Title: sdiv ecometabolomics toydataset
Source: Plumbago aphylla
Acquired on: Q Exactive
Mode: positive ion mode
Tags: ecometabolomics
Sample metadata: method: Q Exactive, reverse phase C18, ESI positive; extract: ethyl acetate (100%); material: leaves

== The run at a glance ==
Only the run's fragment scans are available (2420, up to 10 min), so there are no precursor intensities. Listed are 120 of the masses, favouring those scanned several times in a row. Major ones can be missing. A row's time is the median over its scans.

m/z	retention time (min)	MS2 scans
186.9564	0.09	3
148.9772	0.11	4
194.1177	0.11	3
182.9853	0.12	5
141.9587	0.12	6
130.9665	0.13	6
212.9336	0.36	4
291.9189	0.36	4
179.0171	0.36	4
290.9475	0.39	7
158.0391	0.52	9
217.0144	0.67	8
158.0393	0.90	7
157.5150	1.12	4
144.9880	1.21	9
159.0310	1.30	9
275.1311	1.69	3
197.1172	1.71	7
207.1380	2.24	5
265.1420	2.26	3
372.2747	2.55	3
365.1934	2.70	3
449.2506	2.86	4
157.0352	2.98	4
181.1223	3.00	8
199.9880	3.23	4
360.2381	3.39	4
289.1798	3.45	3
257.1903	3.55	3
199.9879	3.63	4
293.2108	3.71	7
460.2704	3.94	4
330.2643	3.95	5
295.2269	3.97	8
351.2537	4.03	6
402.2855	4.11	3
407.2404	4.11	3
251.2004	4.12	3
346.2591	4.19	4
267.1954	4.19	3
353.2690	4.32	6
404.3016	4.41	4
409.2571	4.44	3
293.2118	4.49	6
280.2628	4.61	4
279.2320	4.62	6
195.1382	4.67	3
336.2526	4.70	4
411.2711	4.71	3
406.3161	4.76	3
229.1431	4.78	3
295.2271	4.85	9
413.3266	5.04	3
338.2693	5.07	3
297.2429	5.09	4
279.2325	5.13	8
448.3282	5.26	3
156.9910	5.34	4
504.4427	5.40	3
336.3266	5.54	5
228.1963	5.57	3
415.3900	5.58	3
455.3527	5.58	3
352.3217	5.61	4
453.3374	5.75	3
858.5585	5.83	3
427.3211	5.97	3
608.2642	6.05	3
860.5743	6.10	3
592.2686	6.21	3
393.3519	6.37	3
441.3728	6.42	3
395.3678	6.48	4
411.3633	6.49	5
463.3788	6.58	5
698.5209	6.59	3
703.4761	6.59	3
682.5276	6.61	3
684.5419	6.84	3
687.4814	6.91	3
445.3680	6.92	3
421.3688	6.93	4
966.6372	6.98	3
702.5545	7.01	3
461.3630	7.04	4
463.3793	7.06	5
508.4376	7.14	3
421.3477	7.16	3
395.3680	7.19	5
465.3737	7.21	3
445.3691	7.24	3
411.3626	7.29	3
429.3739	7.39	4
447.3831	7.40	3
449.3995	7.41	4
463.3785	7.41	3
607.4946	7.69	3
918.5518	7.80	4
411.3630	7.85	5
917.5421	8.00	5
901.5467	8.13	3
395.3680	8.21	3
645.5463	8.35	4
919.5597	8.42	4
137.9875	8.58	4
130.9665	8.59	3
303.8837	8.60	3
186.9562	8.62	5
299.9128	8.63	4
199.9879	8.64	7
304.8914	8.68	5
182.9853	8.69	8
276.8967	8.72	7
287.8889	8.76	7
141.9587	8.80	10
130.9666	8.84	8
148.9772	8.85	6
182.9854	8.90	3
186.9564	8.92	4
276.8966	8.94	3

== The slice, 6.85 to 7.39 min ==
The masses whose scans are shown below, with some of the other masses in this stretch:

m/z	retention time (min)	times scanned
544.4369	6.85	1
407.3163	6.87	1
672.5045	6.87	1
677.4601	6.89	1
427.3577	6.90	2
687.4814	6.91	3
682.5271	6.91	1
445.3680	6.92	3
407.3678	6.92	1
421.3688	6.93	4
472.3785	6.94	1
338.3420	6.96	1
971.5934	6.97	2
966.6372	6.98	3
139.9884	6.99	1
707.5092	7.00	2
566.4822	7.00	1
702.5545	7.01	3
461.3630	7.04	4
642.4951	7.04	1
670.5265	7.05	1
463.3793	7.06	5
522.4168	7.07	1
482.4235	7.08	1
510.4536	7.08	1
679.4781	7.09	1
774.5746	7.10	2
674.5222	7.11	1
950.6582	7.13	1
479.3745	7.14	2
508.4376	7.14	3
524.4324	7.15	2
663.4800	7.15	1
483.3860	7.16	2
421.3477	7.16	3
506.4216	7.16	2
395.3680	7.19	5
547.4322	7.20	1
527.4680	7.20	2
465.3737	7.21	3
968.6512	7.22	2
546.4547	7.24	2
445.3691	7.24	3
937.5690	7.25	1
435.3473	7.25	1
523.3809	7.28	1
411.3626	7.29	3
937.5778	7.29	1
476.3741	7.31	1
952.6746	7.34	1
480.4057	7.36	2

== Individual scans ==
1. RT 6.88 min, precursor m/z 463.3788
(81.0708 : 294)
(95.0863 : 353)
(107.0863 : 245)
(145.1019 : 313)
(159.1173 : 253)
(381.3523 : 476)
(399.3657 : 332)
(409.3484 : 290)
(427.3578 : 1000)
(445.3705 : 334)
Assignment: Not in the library, but it fragments like cholestan-6-oxo-3,5-diol (LMST01010126) (CC(C)CCCC(C)C1CCC2C3CC(=O)C4(O)CC(O)CCC4(C)C3CCC12C) offset by +44.0262 = +C2H4O. 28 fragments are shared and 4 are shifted. Formula C29H50O4, [M+H]+. The link is tentative.
Peaks:
81.0708 = C6H9+
95.0863 = C7H11+
107.0863 = C8H11+
145.1019 = C11H13+
159.1173 = C12H15+
399.3657 = C28H47O+ loss of CH2O2 + H2O
409.3484 = C29H45O+ loss of 3 H2O
427.3578 = C29H47O2+ loss of 2 H2O
445.3705 = C29H49O3+ loss of H2O

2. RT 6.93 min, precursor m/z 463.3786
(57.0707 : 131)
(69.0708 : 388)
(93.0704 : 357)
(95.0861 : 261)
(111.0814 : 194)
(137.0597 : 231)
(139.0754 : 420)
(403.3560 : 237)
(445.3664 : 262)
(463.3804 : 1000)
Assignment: Ion formula C29H51O4+; adduct and structure open.
Peaks:
57.0707 = C4H9+
69.0708 = C5H9+
93.0704 = C7H9+
95.0861 = C7H11+
111.0814 = C7H11O+
137.0597 = C8H9O2+
139.0754 = C8H11O2+
403.3560 = C27H47O2+ loss of C2H4O2
445.3664 = C29H49O3+ loss of H2O
463.3804 = precursor

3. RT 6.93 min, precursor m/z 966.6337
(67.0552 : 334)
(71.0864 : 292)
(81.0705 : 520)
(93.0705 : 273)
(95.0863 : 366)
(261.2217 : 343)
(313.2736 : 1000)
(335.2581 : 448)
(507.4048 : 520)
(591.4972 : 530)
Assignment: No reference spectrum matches. Formula: undetermined. Low-mass fragments fit 95.0863 C7H11+, 93.0705 C7H9+, 81.0705 C6H9+, 71.0864 C5H11+, 67.0552 C5H7+.

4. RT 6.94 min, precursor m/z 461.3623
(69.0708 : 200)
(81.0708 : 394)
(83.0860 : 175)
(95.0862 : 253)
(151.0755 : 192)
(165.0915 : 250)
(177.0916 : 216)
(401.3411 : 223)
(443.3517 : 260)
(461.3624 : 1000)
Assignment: Ion formula C29H49O4+; adduct and structure open.
Peaks:
69.0708 = C5H9+
81.0708 = C6H9+
83.0860 = C6H11+
95.0862 = C7H11+
151.0755 = C9H11O2+
165.0915 = C10H13O2+
177.0916 = C11H13O2+
401.3411 = C27H45O2+ loss of C2H4O2
443.3517 = C29H47O3+ loss of H2O
461.3624 = precursor

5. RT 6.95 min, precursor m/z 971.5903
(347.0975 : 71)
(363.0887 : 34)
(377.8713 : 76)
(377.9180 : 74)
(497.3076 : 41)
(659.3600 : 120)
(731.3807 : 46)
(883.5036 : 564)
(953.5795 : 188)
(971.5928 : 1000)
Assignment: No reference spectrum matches. Formula: undetermined. Mass differences fit H2O to 953.5795.

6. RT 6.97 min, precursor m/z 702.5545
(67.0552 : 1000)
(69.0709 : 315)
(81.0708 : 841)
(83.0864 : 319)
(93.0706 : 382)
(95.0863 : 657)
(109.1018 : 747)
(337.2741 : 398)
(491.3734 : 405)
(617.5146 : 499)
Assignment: Tentative composition C39H76NO9+. This spectrum alone may not be enough to confirm it.
Peaks:
67.0552 = C5H7+
69.0709 = C5H9+
81.0708 = C6H9+
83.0864 = C6H11+
93.0706 = C7H9+
95.0863 = C7H11+
109.1018 = C8H13+
337.2741 = C21H37O3+

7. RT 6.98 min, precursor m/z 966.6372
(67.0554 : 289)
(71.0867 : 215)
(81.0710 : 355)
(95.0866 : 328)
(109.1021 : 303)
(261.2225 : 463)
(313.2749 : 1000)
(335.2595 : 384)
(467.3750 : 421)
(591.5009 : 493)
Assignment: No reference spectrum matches. Formula: undetermined. Low-mass fragments fit 109.1021 C8H13+, 95.0866 C7H11+, 81.0710 C6H9+, 71.0867 C5H11+, 67.0554 C5H7+.

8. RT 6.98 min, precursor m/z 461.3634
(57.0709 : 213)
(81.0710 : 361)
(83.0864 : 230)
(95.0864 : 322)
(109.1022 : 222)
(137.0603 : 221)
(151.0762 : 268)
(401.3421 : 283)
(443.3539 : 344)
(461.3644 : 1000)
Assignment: Tentative composition C29H49O4+. Likely class: Prenol lipids. A better scan would help confirm this.
Peaks:
57.0709 = C4H9+
81.0710 = C6H9+
83.0864 = C6H11+
95.0864 = C7H11+
109.1022 = C8H13+
137.0603 = C8H9O2+
151.0762 = C9H11O2+
401.3421 = C27H45O2+ loss of C2H4O2
443.3539 = C29H47O3+ loss of H2O
461.3644 = precursor

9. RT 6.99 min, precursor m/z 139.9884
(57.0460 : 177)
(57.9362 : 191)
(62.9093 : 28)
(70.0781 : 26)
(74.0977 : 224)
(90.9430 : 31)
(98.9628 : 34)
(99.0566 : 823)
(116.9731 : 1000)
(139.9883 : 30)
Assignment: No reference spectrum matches. Formula: undetermined.

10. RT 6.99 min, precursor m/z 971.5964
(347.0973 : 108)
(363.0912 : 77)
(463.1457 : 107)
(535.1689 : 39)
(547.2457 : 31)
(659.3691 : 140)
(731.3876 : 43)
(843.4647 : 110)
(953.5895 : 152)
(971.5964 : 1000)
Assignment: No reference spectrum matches. Formula: undetermined. Mass differences fit H2O to 953.5895.

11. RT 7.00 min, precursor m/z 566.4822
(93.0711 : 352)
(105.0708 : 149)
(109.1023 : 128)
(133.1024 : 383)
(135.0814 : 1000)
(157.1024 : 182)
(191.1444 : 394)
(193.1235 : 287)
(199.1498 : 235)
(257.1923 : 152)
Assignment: Tentative composition C34H64NO5+. A better scan would help confirm this.
Peaks:
93.0711 = C7H9+
105.0708 = C8H9+
109.1023 = C8H13+
135.0814 = C9H11O+
157.1024 = C12H13+
191.1444 = C13H19O+
193.1235 = C12H17O2+
199.1498 = C15H19+
257.1923 = C18H25O+

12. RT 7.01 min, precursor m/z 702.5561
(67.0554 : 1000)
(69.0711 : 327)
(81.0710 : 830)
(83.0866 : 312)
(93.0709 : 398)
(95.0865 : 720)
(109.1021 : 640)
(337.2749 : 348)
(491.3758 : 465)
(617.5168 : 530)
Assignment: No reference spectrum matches. Candidate ion formulas, none certain: C39H76NO9+ 0.17. Low-mass fragments fit 109.1021 C8H13+, 95.0865 C7H11+, 93.0709 C7H9+, 83.0866 C6H11+, 81.0710 C6H9+, 69.0711 C5H9+, 67.0554 C5H7+.

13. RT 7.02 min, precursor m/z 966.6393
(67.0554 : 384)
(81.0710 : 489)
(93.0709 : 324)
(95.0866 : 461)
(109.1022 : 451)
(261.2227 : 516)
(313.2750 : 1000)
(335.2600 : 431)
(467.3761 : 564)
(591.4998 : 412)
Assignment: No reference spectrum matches. Formula: undetermined. Low-mass fragments fit 109.1022 C8H13+, 95.0866 C7H11+, 93.0709 C7H9+, 81.0710 C6H9+, 67.0554 C5H7+.

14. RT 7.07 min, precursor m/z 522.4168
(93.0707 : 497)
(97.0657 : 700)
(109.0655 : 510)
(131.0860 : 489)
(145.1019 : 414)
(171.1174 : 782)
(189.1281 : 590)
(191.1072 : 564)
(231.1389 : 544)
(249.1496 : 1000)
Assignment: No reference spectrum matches. Candidate ion formulas, none certain: C31H56NO5+ 0.73. If C31H56NO5+: fragment formulas: 249.1496 C15H21O3+, 231.1389 C15H19O2+, 191.1072 C12H15O2+, 189.1281 C13H17O+, 171.1174 C13H15+, 145.1019 C11H13+, 131.0860 C10H11+, 109.0655 C7H9O+, 97.0657 C6H9O+, 93.0707 C7H9+.

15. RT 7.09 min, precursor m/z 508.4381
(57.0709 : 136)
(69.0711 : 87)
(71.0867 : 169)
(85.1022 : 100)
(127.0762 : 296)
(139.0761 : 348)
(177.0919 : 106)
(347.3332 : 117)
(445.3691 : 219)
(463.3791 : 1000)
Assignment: C31H58NO4+; most likely C31H54O4 as [M+NH4]+. No structure assigned.
Peaks:
57.0709 = C4H9+
69.0711 = C5H9+
71.0867 = C5H11+
85.1022 = C6H13+
127.0762 = C7H11O2+
139.0761 = C8H11O2+
177.0919 = C11H13O2+
347.3332 = C24H43O+ loss of C7H15NO3
445.3691 = C29H49O3+
463.3791 = C29H51O4+ loss of C2H7N

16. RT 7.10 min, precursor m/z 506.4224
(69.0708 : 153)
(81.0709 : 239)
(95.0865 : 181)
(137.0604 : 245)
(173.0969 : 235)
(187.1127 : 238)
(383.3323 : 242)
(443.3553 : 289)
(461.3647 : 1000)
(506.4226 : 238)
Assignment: Tentative composition C31H56NO4+.
Peaks:
69.0708 = C5H9+
81.0709 = C6H9+
95.0865 = C7H11+
137.0604 = C8H9O2+
173.0969 = C12H13O+
187.1127 = C13H15O+
443.3553 = C29H47O3+
461.3647 = C29H49O4+ loss of C2H7N
506.4226 = precursor

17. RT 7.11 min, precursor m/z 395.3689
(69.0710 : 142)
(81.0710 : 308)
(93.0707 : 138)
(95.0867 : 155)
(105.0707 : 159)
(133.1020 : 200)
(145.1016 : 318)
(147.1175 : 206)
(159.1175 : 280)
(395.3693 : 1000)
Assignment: C29H47+; most likely C29H50O2 as [M+H-2H2O]+. No structure assigned. Likely class: Steroids and steroid derivatives.
Peaks:
69.0710 = C5H9+
81.0710 = C6H9+
93.0707 = C7H9+
95.0867 = C7H11+
105.0707 = C8H9+
145.1016 = C11H13+
147.1175 = C11H15+
159.1175 = C12H15+
395.3693 = precursor

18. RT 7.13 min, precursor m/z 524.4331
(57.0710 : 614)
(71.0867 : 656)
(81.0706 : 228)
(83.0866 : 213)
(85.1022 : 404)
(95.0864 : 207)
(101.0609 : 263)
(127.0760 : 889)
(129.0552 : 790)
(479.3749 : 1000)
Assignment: Tentative composition C31H58NO5+.
Peaks:
57.0710 = C4H9+
71.0867 = C5H11+
81.0706 = C6H9+
83.0866 = C6H11+
85.1022 = C6H13+
95.0864 = C7H11+
101.0609 = C5H9O2+
127.0760 = C7H11O2+
129.0552 = C6H9O3+
479.3749 = C29H51O5+ loss of C2H7N

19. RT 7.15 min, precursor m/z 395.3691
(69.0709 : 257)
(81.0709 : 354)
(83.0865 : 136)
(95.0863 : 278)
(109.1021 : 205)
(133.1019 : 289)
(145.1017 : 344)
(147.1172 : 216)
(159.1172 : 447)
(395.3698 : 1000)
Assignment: C29H47+; most likely C29H50O2 as [M+H-2H2O]+. No structure assigned. Likely class: Steroids and steroid derivatives.
Peaks:
69.0709 = C5H9+
81.0709 = C6H9+
83.0865 = C6H11+
95.0863 = C7H11+
109.1021 = C8H13+
145.1017 = C11H13+
147.1172 = C11H15+
159.1172 = C12H15+
395.3698 = precursor

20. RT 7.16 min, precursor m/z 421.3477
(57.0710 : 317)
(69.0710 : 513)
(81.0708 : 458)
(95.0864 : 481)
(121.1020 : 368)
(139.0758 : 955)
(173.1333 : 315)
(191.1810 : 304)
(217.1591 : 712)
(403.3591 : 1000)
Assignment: Ion formula C30H45O+; adduct and structure open. A better scan would help confirm this.
Peaks:
57.0710 = C4H9+
69.0710 = C5H9+
81.0708 = C6H9+
95.0864 = C7H11+
121.1020 = C9H13+
173.1333 = C13H17+
191.1810 = C14H23+
217.1591 = C15H21O+

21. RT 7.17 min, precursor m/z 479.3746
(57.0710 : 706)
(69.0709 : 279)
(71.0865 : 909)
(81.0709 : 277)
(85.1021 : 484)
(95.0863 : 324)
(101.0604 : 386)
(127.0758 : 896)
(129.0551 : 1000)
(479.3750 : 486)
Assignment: Tentative composition C29H51O5+. Another ion of the same compound would help confirm this.
Peaks:
57.0710 = C4H9+
69.0709 = C5H9+
71.0865 = C5H11+
81.0709 = C6H9+
85.1021 = C6H13+
95.0863 = C7H11+
101.0604 = C5H9O2+
127.0758 = C7H11O2+
129.0551 = C6H9O3+
479.3750 = precursor

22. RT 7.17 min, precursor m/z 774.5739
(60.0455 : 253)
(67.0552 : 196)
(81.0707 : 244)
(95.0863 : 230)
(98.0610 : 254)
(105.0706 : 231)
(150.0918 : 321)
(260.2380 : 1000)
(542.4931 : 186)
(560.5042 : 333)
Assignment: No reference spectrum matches. Formula: undetermined. Low-mass fragments fit 105.0706 C8H9+, 95.0863 C7H11+, 81.0707 C6H9+, 67.0552 C5H7+, 60.0455 C2H6NO+.

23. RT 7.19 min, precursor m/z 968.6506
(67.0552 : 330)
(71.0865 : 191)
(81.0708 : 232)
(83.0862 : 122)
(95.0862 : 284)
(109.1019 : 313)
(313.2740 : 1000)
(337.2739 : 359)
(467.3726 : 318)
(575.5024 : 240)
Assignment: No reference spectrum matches. Formula: undetermined. Low-mass fragments fit 109.1019 C8H13+, 95.0862 C7H11+, 83.0862 C6H11+, 81.0708 C6H9+, 71.0865 C5H11+, 67.0552 C5H7+.

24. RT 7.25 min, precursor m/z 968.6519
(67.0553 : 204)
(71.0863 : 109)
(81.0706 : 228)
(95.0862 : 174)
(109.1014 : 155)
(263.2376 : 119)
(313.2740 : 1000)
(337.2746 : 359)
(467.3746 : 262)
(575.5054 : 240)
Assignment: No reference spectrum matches. Formula: undetermined. Low-mass fragments fit 109.1014 C8H13+, 95.0862 C7H11+, 81.0706 C6H9+, 71.0863 C5H11+, 67.0553 C5H7+.

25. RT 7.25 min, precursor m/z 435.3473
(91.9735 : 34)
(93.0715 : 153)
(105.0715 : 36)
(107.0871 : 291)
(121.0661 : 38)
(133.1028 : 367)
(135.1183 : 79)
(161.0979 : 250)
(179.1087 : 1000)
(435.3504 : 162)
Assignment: Tentatively 3-O-palmitoylloliolide, CCCCCCCCCCCCCCCC(=O)OC1CC(C)(C)C2=CC(=O)OC2(C)C1 or a related isomer (C27H46O4, [M+H]+).
Peaks:
93.0715 = C7H9+
107.0871 = C8H11+
135.1183 = C10H15+
161.0979 = C11H13O+
179.1087 = C11H15O2+
435.3504 = precursor

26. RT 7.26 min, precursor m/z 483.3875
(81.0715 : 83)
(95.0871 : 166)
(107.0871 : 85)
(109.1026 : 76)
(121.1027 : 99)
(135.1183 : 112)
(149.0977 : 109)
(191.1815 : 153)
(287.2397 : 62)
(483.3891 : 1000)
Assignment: Tentative composition C32H51O3+. A better scan would help confirm this.
Peaks:
95.0871 = C7H11+
107.0871 = C8H11+
109.1026 = C8H13+
121.1027 = C9H13+
135.1183 = C10H15+
149.0977 = C10H13O+
191.1815 = C14H23+
287.2397 = C20H31O+ loss of C12H20O2
483.3891 = precursor
Structure candidates for C32H50O3 [M+H]+, most likely first:
CC(=O)OC1CCC2(C)C3=CC(=O)C4C5CC(C)(C)CCC5(C)CCC4(C)C3(C)CCC2C1(C)C, p=8%
C=C(C)C1CCC2(COC(C)=O)CCC3(C)C(CCC4C5(C)CCC(=O)C(C)(C)C5CCC43C)C12, p=6%
CC(=O)OC1CCC2(C)C(CCC3(C)C2C(=O)C=C2C4C(C)C(C)CCC4(C)CCC23C)C1(C)C, p=4%
not listed, p=82%

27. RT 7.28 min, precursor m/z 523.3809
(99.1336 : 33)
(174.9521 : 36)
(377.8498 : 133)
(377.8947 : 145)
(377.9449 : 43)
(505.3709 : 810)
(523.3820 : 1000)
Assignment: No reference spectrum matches. Candidate ion formulas, none certain: C34H51O4+ 0.57. Top candidate: [M+H]+ of C34H50O4. Mass differences fit H2O to 505.3709.

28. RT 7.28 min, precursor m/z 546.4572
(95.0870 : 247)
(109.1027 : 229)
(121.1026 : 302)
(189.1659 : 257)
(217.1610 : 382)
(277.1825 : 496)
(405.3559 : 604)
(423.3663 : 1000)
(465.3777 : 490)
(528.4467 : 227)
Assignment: Ion formula C34H60NO4+; adduct and structure open.
Peaks:
95.0870 = C7H11+
109.1027 = C8H13+
121.1026 = C9H13+
189.1659 = C14H21+
217.1610 = C15H21O+
277.1825 = C17H25O3+
465.3777 = C32H49O2+
528.4467 = C34H58NO3+ loss of H2O

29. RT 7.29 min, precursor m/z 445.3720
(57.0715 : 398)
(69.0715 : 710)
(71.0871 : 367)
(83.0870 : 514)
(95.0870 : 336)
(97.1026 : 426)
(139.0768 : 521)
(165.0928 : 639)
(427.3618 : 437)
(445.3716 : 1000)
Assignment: Ion formula C29H49O3+; adduct and structure open.
Peaks:
71.0871 = C5H11+
83.0870 = C6H11+
95.0870 = C7H11+
97.1026 = C7H13+
139.0768 = C8H11O2+
165.0928 = C10H13O2+
427.3618 = C29H47O2+ loss of H2O
445.3716 = precursor
Structure candidates for C29H48O3 [M+H]+, most likely first:
CC(=CC(=O)c1c(C)c(O)c(C)c(C)c1O)CCCC(C)CCCC(C)CCCC(C)C, p=6%
CC(=CCC1=C(C)C(=O)C2(C)OC2(C)C1=O)CCCC(C)CCCC(C)CCCC(C)C, p=3%
Cc1c(C)c2c(c(C=O)c1O)CCC(C)(CCCC(C)CCCC(C)CCCC(C)C)O2, p=3%
Cc1cc2c(c(C)c1O)C(=O)CC(C)(CCCC(C)CCCC(C)CCCCC(C)C)O2 (in silico), p=3%
not listed, p=85%

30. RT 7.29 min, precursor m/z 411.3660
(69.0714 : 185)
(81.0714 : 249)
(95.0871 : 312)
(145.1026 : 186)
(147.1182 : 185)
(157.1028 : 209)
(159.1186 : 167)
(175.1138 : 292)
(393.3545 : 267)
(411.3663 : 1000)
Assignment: Ion formula C29H47O+; adduct and structure open. Likely class: Steroids and steroid derivatives.
Peaks:
69.0714 = C5H9+
81.0714 = C6H9+
95.0871 = C7H11+
145.1026 = C11H13+
147.1182 = C11H15+
157.1028 = C12H13+
159.1186 = C12H15+
175.1138 = C12H15O+
393.3545 = C29H45+ loss of H2O
411.3663 = precursor

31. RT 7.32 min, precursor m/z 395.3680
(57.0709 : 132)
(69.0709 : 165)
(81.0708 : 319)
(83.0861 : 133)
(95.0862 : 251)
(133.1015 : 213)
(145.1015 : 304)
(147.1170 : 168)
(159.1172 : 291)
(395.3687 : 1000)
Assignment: C29H47+; most likely C29H50O2 as [M+H-2H2O]+. No structure assigned. Likely class: Steroids and steroid derivatives.
Peaks:
57.0709 = C4H9+
69.0709 = C5H9+
81.0708 = C6H9+
83.0861 = C6H11+
95.0862 = C7H11+
145.1015 = C11H13+
147.1170 = C11H15+
159.1172 = C12H15+
395.3687 = precursor

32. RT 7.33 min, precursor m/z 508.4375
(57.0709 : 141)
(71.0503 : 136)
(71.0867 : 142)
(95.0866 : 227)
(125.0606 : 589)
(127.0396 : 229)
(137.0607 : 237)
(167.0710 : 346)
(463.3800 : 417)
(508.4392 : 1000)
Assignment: Ion formula C31H58NO4+; adduct and structure open. A better scan would help confirm this.
Peaks:
57.0709 = C4H9+
71.0503 = C4H7O+
71.0867 = C5H11+
95.0866 = C7H11+
125.0606 = C7H9O2+
127.0396 = C6H7O3+
137.0607 = C8H9O2+
167.0710 = C9H11O3+
463.3800 = C29H51O4+ loss of C2H7N
508.4392 = precursor

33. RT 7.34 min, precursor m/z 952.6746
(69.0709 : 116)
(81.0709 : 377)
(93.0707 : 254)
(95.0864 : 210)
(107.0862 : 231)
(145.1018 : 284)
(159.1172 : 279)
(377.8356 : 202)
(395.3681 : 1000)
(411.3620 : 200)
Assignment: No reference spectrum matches. Formula: undetermined. Low-mass fragments fit 159.1172 C12H15+, 145.1018 C11H13+, 107.0862 C8H11+, 95.0864 C7H11+, 93.0707 C7H9+, 81.0709 C6H9+, 69.0709 C5H9+.

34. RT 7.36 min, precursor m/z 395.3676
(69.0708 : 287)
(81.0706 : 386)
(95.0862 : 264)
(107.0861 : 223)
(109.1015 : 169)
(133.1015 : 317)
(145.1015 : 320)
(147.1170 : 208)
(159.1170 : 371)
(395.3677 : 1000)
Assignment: C29H47+; most likely C29H50O2 as [M+H-2H2O]+. No structure assigned. Likely class: Steroids and steroid derivatives.
Peaks:
69.0708 = C5H9+
81.0706 = C6H9+
95.0862 = C7H11+
107.0861 = C8H11+
109.1015 = C8H13+
145.1015 = C11H13+
147.1170 = C11H15+
159.1170 = C12H15+
395.3677 = precursor

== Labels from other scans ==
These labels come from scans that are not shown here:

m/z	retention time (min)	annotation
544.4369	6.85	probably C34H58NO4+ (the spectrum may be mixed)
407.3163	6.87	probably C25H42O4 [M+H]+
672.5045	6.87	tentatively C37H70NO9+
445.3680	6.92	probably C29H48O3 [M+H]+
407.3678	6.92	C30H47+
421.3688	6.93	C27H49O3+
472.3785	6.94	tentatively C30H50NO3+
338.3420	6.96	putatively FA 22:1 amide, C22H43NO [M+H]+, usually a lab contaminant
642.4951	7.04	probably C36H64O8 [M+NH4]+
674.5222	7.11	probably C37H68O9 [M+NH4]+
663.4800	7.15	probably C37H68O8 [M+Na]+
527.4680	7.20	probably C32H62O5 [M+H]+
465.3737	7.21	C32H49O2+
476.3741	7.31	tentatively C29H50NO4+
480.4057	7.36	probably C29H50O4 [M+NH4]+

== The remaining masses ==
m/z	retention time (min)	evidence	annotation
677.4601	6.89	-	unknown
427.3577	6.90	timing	probably [M+H-H2O]+ of the molecule that gives 445.3680 (C29H48O3)
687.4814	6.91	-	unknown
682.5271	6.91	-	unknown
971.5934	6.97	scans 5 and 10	unknown
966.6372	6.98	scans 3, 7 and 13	unknown
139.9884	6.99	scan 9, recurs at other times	unknown (perhaps background, or a peak's tail)
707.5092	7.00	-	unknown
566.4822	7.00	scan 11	tentatively C34H64NO5+
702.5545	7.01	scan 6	tentatively C39H76NO9+
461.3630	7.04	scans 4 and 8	C29H49O4+
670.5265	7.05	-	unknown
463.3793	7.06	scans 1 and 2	probably C29H50O4 [M+H]+
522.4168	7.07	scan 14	unknown
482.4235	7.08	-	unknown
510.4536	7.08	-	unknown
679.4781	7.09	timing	probably [M+Na]+ of the molecule that gives 674.5222 (C37H68O9)
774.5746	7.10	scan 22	unknown
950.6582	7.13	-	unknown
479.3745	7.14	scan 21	tentatively C29H51O5+
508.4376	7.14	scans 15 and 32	probably C31H54O4 [M+NH4]+
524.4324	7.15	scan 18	tentatively C31H58NO5+
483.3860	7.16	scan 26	tentatively C32H51O3+
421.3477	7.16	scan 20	probably C30H45O+
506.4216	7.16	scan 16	tentatively C31H56NO4+
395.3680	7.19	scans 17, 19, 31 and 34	probably C29H50O2 [M+H-2H2O]+
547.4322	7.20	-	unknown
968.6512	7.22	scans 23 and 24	unknown
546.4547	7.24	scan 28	C34H60NO4+
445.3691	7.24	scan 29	C29H49O3+
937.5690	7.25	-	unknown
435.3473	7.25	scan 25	tentatively 3-O-palmitoylloliolide or an isomer, C27H46O4 [M+H]+
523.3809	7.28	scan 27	unknown
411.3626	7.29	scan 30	C29H47O+
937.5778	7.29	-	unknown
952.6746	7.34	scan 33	unknown

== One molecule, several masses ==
- At 6.92 min, 2 masses probably come from one molecule, C29H48O3: 445.3680 [M+H]+ and 427.3577 [M+H-H2O]+.
- At 7.11 min, 2 masses probably come from one molecule, C37H68O9: 674.5222 [M+NH4]+ and 679.4781 [M+Na]+.